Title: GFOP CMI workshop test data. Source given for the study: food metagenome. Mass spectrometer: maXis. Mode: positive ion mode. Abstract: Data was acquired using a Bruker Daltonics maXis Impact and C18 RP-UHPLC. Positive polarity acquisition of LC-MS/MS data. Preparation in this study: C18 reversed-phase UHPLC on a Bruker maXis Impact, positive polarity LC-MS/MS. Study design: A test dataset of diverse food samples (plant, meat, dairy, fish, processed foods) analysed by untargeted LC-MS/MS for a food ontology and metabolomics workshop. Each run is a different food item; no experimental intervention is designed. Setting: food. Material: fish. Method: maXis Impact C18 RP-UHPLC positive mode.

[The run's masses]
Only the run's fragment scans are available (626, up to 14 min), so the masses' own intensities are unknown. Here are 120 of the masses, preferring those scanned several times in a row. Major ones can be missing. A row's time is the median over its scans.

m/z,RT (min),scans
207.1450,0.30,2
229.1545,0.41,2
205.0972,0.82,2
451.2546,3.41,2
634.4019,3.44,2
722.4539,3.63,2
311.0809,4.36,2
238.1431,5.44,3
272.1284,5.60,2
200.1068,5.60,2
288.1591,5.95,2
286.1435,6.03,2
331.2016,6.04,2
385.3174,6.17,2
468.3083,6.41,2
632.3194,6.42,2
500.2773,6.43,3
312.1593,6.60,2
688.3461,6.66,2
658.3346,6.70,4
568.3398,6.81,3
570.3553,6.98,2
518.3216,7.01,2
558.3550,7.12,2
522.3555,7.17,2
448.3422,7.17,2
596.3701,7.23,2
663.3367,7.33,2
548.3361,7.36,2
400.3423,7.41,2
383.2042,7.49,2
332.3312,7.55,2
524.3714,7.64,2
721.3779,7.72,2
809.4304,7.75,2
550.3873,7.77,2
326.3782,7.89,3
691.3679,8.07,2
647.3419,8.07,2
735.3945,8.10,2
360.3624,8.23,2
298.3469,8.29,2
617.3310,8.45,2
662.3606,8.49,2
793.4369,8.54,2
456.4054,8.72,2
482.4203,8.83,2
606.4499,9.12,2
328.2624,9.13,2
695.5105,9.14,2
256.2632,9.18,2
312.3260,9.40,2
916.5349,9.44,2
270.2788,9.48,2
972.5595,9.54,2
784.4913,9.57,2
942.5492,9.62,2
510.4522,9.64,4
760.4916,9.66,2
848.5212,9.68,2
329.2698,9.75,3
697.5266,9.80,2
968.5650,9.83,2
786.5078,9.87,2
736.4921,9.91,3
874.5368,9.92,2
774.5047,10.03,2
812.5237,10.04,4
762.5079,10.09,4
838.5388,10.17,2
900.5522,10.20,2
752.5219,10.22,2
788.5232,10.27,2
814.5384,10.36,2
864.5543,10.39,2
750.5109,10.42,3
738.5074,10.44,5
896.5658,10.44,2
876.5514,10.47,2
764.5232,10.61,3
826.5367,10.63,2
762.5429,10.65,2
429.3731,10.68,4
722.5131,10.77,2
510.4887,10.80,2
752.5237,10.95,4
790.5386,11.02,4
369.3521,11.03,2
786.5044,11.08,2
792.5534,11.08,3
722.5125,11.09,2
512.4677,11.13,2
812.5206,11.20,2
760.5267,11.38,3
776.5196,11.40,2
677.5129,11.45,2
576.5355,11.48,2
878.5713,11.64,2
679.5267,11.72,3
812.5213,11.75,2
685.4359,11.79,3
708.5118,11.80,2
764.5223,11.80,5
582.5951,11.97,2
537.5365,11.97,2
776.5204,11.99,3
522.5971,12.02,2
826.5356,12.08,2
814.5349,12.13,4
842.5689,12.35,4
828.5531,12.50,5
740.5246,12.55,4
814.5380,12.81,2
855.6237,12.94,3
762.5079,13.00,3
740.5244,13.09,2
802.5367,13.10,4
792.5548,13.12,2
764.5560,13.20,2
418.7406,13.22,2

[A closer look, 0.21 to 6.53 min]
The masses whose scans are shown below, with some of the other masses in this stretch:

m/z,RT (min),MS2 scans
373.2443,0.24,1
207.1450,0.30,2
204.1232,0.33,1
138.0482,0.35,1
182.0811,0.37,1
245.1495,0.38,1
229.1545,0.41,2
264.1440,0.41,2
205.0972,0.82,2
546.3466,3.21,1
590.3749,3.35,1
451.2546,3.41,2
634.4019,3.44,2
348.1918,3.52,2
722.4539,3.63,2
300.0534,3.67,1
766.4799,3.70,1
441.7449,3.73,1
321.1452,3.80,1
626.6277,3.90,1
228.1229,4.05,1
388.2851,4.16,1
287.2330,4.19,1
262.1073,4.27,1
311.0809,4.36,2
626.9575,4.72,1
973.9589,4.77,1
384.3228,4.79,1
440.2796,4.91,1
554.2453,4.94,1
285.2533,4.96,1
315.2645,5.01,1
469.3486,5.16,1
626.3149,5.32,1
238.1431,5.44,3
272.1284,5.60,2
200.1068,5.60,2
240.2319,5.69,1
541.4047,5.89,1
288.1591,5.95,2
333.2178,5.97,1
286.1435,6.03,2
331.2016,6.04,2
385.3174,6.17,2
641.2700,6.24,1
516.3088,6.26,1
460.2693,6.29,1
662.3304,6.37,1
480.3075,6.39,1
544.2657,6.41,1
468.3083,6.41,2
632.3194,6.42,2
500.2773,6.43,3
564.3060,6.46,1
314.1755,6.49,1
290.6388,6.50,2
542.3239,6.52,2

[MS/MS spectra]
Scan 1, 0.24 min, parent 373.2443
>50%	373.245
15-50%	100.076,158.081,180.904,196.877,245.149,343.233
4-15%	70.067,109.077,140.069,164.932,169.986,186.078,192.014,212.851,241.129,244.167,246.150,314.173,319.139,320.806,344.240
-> By mass alone: 109.077 C6H9N2+, 100.076 C5H10NO+.

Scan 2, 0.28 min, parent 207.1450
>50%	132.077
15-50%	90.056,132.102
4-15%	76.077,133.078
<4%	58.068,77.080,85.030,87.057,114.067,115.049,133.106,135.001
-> By mass alone: 132.102 C6H14NO2+. Candidate ion formulas, none certain: C7H19N4O3+, score 0.19.

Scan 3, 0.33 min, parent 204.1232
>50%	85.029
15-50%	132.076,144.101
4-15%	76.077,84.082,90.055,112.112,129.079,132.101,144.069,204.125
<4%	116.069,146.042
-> The ion is C9H18NO4+. A better scan would help confirm this.
Peaks:
  m/z 204.125 precursor
  m/z 144.101 C7H14NO2+ loss of C2H4O2
  m/z 112.112 C7H14N+ loss of C2H4O4
  m/z 90.055 C3H8NO2+
  m/z 85.029 C4H5O2+
  m/z 84.082 C5H10N+

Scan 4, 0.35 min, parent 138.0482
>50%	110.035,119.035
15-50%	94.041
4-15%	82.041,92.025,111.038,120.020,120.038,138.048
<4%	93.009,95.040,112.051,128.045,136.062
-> No annotation.

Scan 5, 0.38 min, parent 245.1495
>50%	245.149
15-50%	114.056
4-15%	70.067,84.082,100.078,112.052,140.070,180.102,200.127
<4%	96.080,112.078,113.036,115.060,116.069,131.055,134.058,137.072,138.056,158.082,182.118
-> Best ion formula, uncertain: C11H21N2O4+. This spectrum alone may not be enough to confirm it.
Peaks:
  m/z 245.149 precursor
  m/z 182.118 C10H16NO2+ loss of CH5NO2
  m/z 180.102 C10H14NO2+
  m/z 158.082 C7H12NO3+ loss of C4H9NO
  m/z 140.070 C7H10NO2+
  m/z 114.056 C5H8NO2+
  m/z 96.080 C6H10N+
  m/z 84.082 C5H10N+

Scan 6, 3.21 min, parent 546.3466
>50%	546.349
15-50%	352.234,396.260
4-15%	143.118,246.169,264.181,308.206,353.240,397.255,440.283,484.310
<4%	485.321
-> Ion C24H52NO12+, likely [M+H]+ of C24H51NO12; structure open.
Peaks:
  m/z 546.349 precursor
  m/z 396.260 C18H38NO8+
  m/z 352.234 C16H34NO7+
  m/z 264.181 C12H26NO5+
  m/z 246.169 C12H24NO4+
Chance of each structure for C24H51NO12 [M+H]+:
  10% OCCOCCOCCOCCN(CCOCCOCCOCCO)CCOCCOCCOCCO
  90% none of these

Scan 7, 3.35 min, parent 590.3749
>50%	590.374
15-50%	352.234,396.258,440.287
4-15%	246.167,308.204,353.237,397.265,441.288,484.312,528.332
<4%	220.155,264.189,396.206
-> Best ion formula, uncertain: C26H56NO13+.
Peaks:
  m/z 590.374 precursor
  m/z 484.312 C22H46NO10+
  m/z 440.287 C20H42NO9+
  m/z 396.258 C18H38NO8+
  m/z 352.234 C16H34NO7+
  m/z 220.155 C10H22NO4+
Chance of each structure for C26H55NO13 [M+H]+:
  15% OCCOCCOCCOCCOCCOCCNCCOCCOCCOCCOCCOCCOCCO
  9% OCCOCCOCCOCCOCCN(CCOCCOCCOCCO)CCOCCOCCOCCO (in silico)
  76% none of these

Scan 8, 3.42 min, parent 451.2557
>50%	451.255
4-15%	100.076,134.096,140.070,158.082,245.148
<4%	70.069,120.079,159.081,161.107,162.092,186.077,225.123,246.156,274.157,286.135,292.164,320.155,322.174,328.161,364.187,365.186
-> By mass alone: 161.107 C10H13N2+, 100.076 C5H10NO+.

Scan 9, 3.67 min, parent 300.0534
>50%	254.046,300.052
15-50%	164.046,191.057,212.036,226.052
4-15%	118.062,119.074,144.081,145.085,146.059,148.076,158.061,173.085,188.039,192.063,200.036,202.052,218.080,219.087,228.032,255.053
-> Mass differences fit C2H2O3 to 226.052. By mass alone: 144.081 C10H10N+.

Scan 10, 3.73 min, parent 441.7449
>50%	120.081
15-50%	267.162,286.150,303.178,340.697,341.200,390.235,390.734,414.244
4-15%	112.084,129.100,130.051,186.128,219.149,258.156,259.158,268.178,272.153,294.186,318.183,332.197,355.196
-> By mass alone: 120.081 C8H10N+.

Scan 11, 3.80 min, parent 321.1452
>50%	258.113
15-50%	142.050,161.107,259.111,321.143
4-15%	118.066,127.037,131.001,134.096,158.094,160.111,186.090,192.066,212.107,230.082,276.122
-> By mass alone: 161.107 C10H13N2+, 142.050 C6H8NO3+, 134.096 C9H12N+. Candidate ion formulas, none certain: C16H21N2O5+, score 0.20.

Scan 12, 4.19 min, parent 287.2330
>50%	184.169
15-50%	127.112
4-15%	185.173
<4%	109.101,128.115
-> Likely carboxymethyl-dimethyl-[3-(octanoylamino)propyl]azanium, CCCCCCCC(=O)NCCC[N+](C)(C)CC(=O)[O-] (C15H30N2O3, [M+H]+).
Peaks:
  m/z 184.169 C11H22NO+
  m/z 127.112 C8H15O+
Chance of each structure for C15H30N2O3 [M+H]+:
  82% carboxymethyl-dimethyl-[3-(octanoylamino)propyl]azanium, CCCCCCCC(=O)NCCC[N+](C)(C)CC(=O)[O-]
  18% none of these

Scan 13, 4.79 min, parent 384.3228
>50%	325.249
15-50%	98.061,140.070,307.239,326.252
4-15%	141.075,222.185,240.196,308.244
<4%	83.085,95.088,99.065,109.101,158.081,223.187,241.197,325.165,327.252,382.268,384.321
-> Mass differences fit C3H9N to 325.249. By mass alone: 140.070 C7H10NO2+. Candidate ion formulas, none certain: C21H42N3O3+, score 0.21.

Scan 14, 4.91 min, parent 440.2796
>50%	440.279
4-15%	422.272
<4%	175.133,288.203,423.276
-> Best ion formula, uncertain: C27H38NO4+.

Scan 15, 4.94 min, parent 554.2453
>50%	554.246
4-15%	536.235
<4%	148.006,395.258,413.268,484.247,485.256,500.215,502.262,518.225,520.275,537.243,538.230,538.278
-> Mass differences fit H2O to 536.235, 2 H2O to 518.225, 3 H2O to 500.215.

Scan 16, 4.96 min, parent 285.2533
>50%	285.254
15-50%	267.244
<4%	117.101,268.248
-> The ion is C16H33N2O2+.

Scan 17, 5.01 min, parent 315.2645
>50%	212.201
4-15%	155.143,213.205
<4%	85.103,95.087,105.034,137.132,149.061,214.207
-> [M+H]+ of C17H34N2O3; best candidate, uncertain: 2-[3-(decanoylamino)propyl-dimethylazaniumyl]acetate, CCCCCCCCCC(=O)NCCC[N+](C)(C)CC(=O)[O-].
Peaks:
  m/z 212.201 C13H26NO+
  m/z 155.143 C10H19O+
Chance of each structure for C17H34N2O3 [M+H]+:
  54% 2-[3-(decanoylamino)propyl-dimethylazaniumyl]acetate, CCCCCCCCCC(=O)NCCC[N+](C)(C)CC(=O)[O-]
  46% none of these

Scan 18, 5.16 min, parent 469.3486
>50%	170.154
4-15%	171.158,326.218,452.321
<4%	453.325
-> By mass alone: 170.154 C10H20NO+. Candidate ion formulas, none certain: C22H49N2O8+, score 0.27.

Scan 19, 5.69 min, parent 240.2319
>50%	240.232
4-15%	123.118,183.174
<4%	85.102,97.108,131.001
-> Best ion formula, uncertain: C15H30NO+.
Peaks:
  m/z 240.232 precursor
  m/z 183.174 C12H23O+ loss of C3H7N
  m/z 123.118 C9H15+
  m/z 85.102 C6H13+

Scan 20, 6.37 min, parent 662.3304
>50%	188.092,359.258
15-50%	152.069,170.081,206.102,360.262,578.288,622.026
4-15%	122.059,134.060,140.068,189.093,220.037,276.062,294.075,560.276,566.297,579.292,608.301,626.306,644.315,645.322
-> Best ion formula, uncertain: C31H53NO12P+.
Peaks:
  m/z 578.288 C30H45NO8P+
  m/z 560.276 C30H43NO7P+
  m/z 359.258 C23H35O3+
  m/z 294.075 C10H17NO7P+
  m/z 220.037 C7H11NO5P+
  m/z 206.102 C8H16NO5+
  m/z 188.092 C8H14NO4+
  m/z 170.081 C8H12NO3+
  m/z 134.060 C8H8NO+
Chance of each structure for C31H52NO12P [M+H]+:
  11% CCC=CCC=CCC=CCC=CCC=CCCCC(=O)OCC(O)COP(=O)(O)OCCNCC1(O)OCC(O)C(O)C1O (in silico)
  5% CCC=CCC=CCC=CCC=CCC=CCCCC(=O)OC(CO)COP(=O)(O)OCCNCC1(O)OCC(O)C(O)C1O (in silico)
  84% none of these

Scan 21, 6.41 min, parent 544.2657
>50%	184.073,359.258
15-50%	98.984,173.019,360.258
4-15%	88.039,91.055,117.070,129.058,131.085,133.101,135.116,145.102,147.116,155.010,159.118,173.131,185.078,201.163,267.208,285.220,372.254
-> A weak lead: LPS 20:5, C26H42NO9P, [M+H]+.
Peaks:
  m/z 372.254 C23H34NO3+
  m/z 359.258 C23H35O3+
  m/z 267.208 C13H32O3P+
  m/z 201.163 C15H21+
  m/z 145.102 C11H13+
  m/z 133.101 C10H13+
  m/z 131.085 C10H11+
  m/z 117.070 C9H9+
  m/z 98.984 H4O4P+
  m/z 91.055 C7H7+
  m/z 88.039 C3H6NO2+

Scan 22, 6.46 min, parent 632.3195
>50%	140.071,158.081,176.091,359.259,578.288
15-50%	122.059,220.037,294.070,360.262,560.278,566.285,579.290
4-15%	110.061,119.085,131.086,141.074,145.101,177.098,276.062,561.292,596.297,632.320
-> Mass differences fit 3 H2O to 578.288. By mass alone: 158.081 C7H12NO3+, 145.101 C11H13+, 140.071 C7H10NO2+, 119.085 C9H11+.

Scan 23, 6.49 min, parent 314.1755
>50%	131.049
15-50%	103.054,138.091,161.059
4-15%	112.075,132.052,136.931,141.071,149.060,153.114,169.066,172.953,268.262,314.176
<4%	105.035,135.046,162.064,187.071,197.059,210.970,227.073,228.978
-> The ion is C19H24NO3+. Likely class: Benzodioxoles. A better scan would help confirm this.
Peaks:
  m/z 314.176 precursor
  m/z 169.066 C12H9O+
  m/z 149.060 C9H9O2+
  m/z 138.091 C8H12NO+
  m/z 131.049 C9H7O+
  m/z 112.075 C6H10NO+
  m/z 103.054 C8H7+

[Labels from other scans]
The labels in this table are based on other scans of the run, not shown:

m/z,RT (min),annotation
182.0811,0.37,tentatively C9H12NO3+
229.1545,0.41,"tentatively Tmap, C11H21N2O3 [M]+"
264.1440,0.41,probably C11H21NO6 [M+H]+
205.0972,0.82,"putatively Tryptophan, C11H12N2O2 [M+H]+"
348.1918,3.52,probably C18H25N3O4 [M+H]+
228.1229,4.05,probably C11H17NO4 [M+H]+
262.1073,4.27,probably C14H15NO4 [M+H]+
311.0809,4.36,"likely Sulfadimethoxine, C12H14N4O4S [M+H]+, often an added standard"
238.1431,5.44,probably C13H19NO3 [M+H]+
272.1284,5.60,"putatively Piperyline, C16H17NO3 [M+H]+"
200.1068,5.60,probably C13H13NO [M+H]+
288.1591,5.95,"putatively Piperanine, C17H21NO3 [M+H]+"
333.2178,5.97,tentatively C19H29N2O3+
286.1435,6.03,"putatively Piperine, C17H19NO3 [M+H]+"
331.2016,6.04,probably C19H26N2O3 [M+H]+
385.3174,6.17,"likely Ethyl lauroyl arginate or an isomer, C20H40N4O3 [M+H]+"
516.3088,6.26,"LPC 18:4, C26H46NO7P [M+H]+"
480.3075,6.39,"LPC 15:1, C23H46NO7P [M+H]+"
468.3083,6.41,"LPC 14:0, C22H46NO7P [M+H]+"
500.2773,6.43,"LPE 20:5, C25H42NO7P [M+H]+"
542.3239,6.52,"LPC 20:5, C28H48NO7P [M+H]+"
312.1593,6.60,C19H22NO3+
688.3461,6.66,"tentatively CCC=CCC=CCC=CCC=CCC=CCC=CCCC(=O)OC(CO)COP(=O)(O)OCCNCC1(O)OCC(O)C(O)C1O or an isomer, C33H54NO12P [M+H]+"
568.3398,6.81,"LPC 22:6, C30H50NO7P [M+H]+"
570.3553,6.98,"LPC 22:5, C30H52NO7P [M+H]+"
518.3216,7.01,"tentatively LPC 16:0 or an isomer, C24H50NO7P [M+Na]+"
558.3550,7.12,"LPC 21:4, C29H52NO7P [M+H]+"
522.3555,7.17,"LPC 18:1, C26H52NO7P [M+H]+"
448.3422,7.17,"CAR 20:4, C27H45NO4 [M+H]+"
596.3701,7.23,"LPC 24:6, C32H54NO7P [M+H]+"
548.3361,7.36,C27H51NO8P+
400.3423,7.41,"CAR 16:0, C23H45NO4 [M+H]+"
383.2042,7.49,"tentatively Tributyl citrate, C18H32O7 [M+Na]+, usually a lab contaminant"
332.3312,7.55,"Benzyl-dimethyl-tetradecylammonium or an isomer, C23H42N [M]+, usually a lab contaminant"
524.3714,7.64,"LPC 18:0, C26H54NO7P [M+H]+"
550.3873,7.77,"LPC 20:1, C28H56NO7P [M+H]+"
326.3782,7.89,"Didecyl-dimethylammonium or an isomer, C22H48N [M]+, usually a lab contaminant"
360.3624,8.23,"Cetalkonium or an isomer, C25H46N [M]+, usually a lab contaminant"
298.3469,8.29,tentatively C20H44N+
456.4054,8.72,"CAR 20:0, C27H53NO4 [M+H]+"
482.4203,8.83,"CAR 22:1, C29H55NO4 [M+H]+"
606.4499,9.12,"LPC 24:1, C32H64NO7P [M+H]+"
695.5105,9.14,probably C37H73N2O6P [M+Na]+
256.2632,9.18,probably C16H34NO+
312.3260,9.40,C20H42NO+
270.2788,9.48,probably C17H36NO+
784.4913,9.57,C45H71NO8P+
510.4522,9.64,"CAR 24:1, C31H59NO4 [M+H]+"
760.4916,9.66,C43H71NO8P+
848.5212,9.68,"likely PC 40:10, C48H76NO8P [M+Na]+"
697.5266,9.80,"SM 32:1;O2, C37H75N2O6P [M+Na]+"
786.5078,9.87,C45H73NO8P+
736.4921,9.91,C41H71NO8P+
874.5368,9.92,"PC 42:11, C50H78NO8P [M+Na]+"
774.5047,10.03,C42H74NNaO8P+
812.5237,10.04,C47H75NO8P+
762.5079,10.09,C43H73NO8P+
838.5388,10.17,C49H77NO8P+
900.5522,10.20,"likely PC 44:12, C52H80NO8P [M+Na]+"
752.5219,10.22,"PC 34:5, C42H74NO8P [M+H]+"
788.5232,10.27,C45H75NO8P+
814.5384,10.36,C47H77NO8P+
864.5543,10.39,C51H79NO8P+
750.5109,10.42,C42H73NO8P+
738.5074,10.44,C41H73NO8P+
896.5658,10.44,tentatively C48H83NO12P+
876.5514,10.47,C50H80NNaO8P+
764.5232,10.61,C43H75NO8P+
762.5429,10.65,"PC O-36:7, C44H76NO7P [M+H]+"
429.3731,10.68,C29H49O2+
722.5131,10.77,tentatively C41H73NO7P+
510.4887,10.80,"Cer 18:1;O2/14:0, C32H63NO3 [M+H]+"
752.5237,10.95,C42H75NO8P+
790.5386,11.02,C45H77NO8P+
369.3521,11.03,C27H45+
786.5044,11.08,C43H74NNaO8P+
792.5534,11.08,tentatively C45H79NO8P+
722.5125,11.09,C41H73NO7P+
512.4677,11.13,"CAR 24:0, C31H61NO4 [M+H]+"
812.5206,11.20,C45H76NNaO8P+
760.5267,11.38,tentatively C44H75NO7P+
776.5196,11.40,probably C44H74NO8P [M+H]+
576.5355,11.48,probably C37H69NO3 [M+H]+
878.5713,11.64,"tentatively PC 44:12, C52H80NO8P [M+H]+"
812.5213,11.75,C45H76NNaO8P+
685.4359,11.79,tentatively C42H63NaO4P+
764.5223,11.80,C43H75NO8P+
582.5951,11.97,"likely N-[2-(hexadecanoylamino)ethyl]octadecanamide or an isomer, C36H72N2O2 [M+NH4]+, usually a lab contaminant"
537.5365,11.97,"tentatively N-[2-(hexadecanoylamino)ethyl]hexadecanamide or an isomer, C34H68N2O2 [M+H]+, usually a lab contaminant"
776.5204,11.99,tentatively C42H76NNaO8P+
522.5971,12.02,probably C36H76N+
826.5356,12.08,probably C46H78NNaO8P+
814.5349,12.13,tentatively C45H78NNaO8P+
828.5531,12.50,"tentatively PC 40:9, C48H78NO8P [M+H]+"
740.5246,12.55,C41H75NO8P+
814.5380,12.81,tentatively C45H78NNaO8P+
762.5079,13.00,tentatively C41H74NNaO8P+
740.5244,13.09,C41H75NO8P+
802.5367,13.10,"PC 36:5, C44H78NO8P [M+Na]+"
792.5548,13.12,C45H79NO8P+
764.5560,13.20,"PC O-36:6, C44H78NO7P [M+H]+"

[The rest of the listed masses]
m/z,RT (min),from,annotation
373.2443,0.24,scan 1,unknown
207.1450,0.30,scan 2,unknown
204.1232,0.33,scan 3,probably C9H18NO4+
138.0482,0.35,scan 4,unknown
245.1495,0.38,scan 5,tentatively C11H21N2O4+
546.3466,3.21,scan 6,"probably C24H51NO12 [M+H]+, in a PEG-type series, so probably a contaminant"
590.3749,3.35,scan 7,"tentatively C26H56NO13+, in a PEG-type series, so probably a contaminant"
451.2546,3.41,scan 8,unknown
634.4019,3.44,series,"probably a PEG-type polymer or detergent, one of a series 44.026 Da apart in neutral mass"
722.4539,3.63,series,"probably a PEG-type polymer or detergent, one of a series 44.026 Da apart in neutral mass"
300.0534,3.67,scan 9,unknown
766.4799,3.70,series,"probably a PEG-type polymer or detergent, one of a series 44.026 Da apart in neutral mass"
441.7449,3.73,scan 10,unknown
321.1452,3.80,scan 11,unknown
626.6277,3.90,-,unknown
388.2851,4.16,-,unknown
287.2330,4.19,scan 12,"likely carboxymethyl-dimethyl-[3-(octanoylamino)propyl]azanium, C15H30N2O3 [M+H]+, usually a lab contaminant"
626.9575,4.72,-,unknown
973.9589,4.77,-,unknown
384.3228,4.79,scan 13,unknown
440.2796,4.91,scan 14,tentatively C27H38NO4+
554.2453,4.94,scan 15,unknown
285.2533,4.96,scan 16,probably C16H33N2O2+
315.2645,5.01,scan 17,"tentatively 2-[3-(decanoylamino)propyl-dimethylazaniumyl]acetate, C17H34N2O3 [M+H]+, usually a lab contaminant"
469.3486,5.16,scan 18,unknown
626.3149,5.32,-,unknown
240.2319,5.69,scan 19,tentatively C15H30NO+
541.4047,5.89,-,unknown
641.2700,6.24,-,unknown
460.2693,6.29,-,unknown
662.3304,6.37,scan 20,tentatively C31H53NO12P+
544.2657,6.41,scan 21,"tentatively LPS 20:5, C26H42NO9P [M+H]+"
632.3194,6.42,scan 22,unknown
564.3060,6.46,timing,probably [M+Na]+ of the molecule that gives 542.3239 (LPC 20:5)
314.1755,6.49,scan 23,probably C19H24NO3+
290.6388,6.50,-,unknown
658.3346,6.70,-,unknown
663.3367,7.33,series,"probably a PEG-type polymer or detergent, one of a series 44.026 Da apart in neutral mass"
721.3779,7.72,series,"probably a PEG-type polymer or detergent, one of a series 44.026 Da apart in neutral mass"
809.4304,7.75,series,"probably a PEG-type polymer or detergent, one of a series 44.026 Da apart in neutral mass"
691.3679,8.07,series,"probably a PEG-type polymer or detergent, one of a series 44.026 Da apart in neutral mass"
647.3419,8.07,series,"probably a PEG-type polymer or detergent, one of a series 44.026 Da apart in neutral mass"
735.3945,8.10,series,"probably a PEG-type polymer or detergent, one of a series 44.026 Da apart in neutral mass"
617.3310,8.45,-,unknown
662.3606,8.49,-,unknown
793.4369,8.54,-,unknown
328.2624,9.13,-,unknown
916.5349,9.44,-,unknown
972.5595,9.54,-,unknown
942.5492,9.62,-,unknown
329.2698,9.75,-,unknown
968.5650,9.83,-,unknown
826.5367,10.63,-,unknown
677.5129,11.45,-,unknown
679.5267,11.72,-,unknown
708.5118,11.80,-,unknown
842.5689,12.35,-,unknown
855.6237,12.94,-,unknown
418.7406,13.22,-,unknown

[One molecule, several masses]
- At 6.52 min, 2 masses probably come from one molecule, LPC 20:5 (C28H48NO7P): 542.3239 [M+H]+ and 564.3060 [M+Na]+.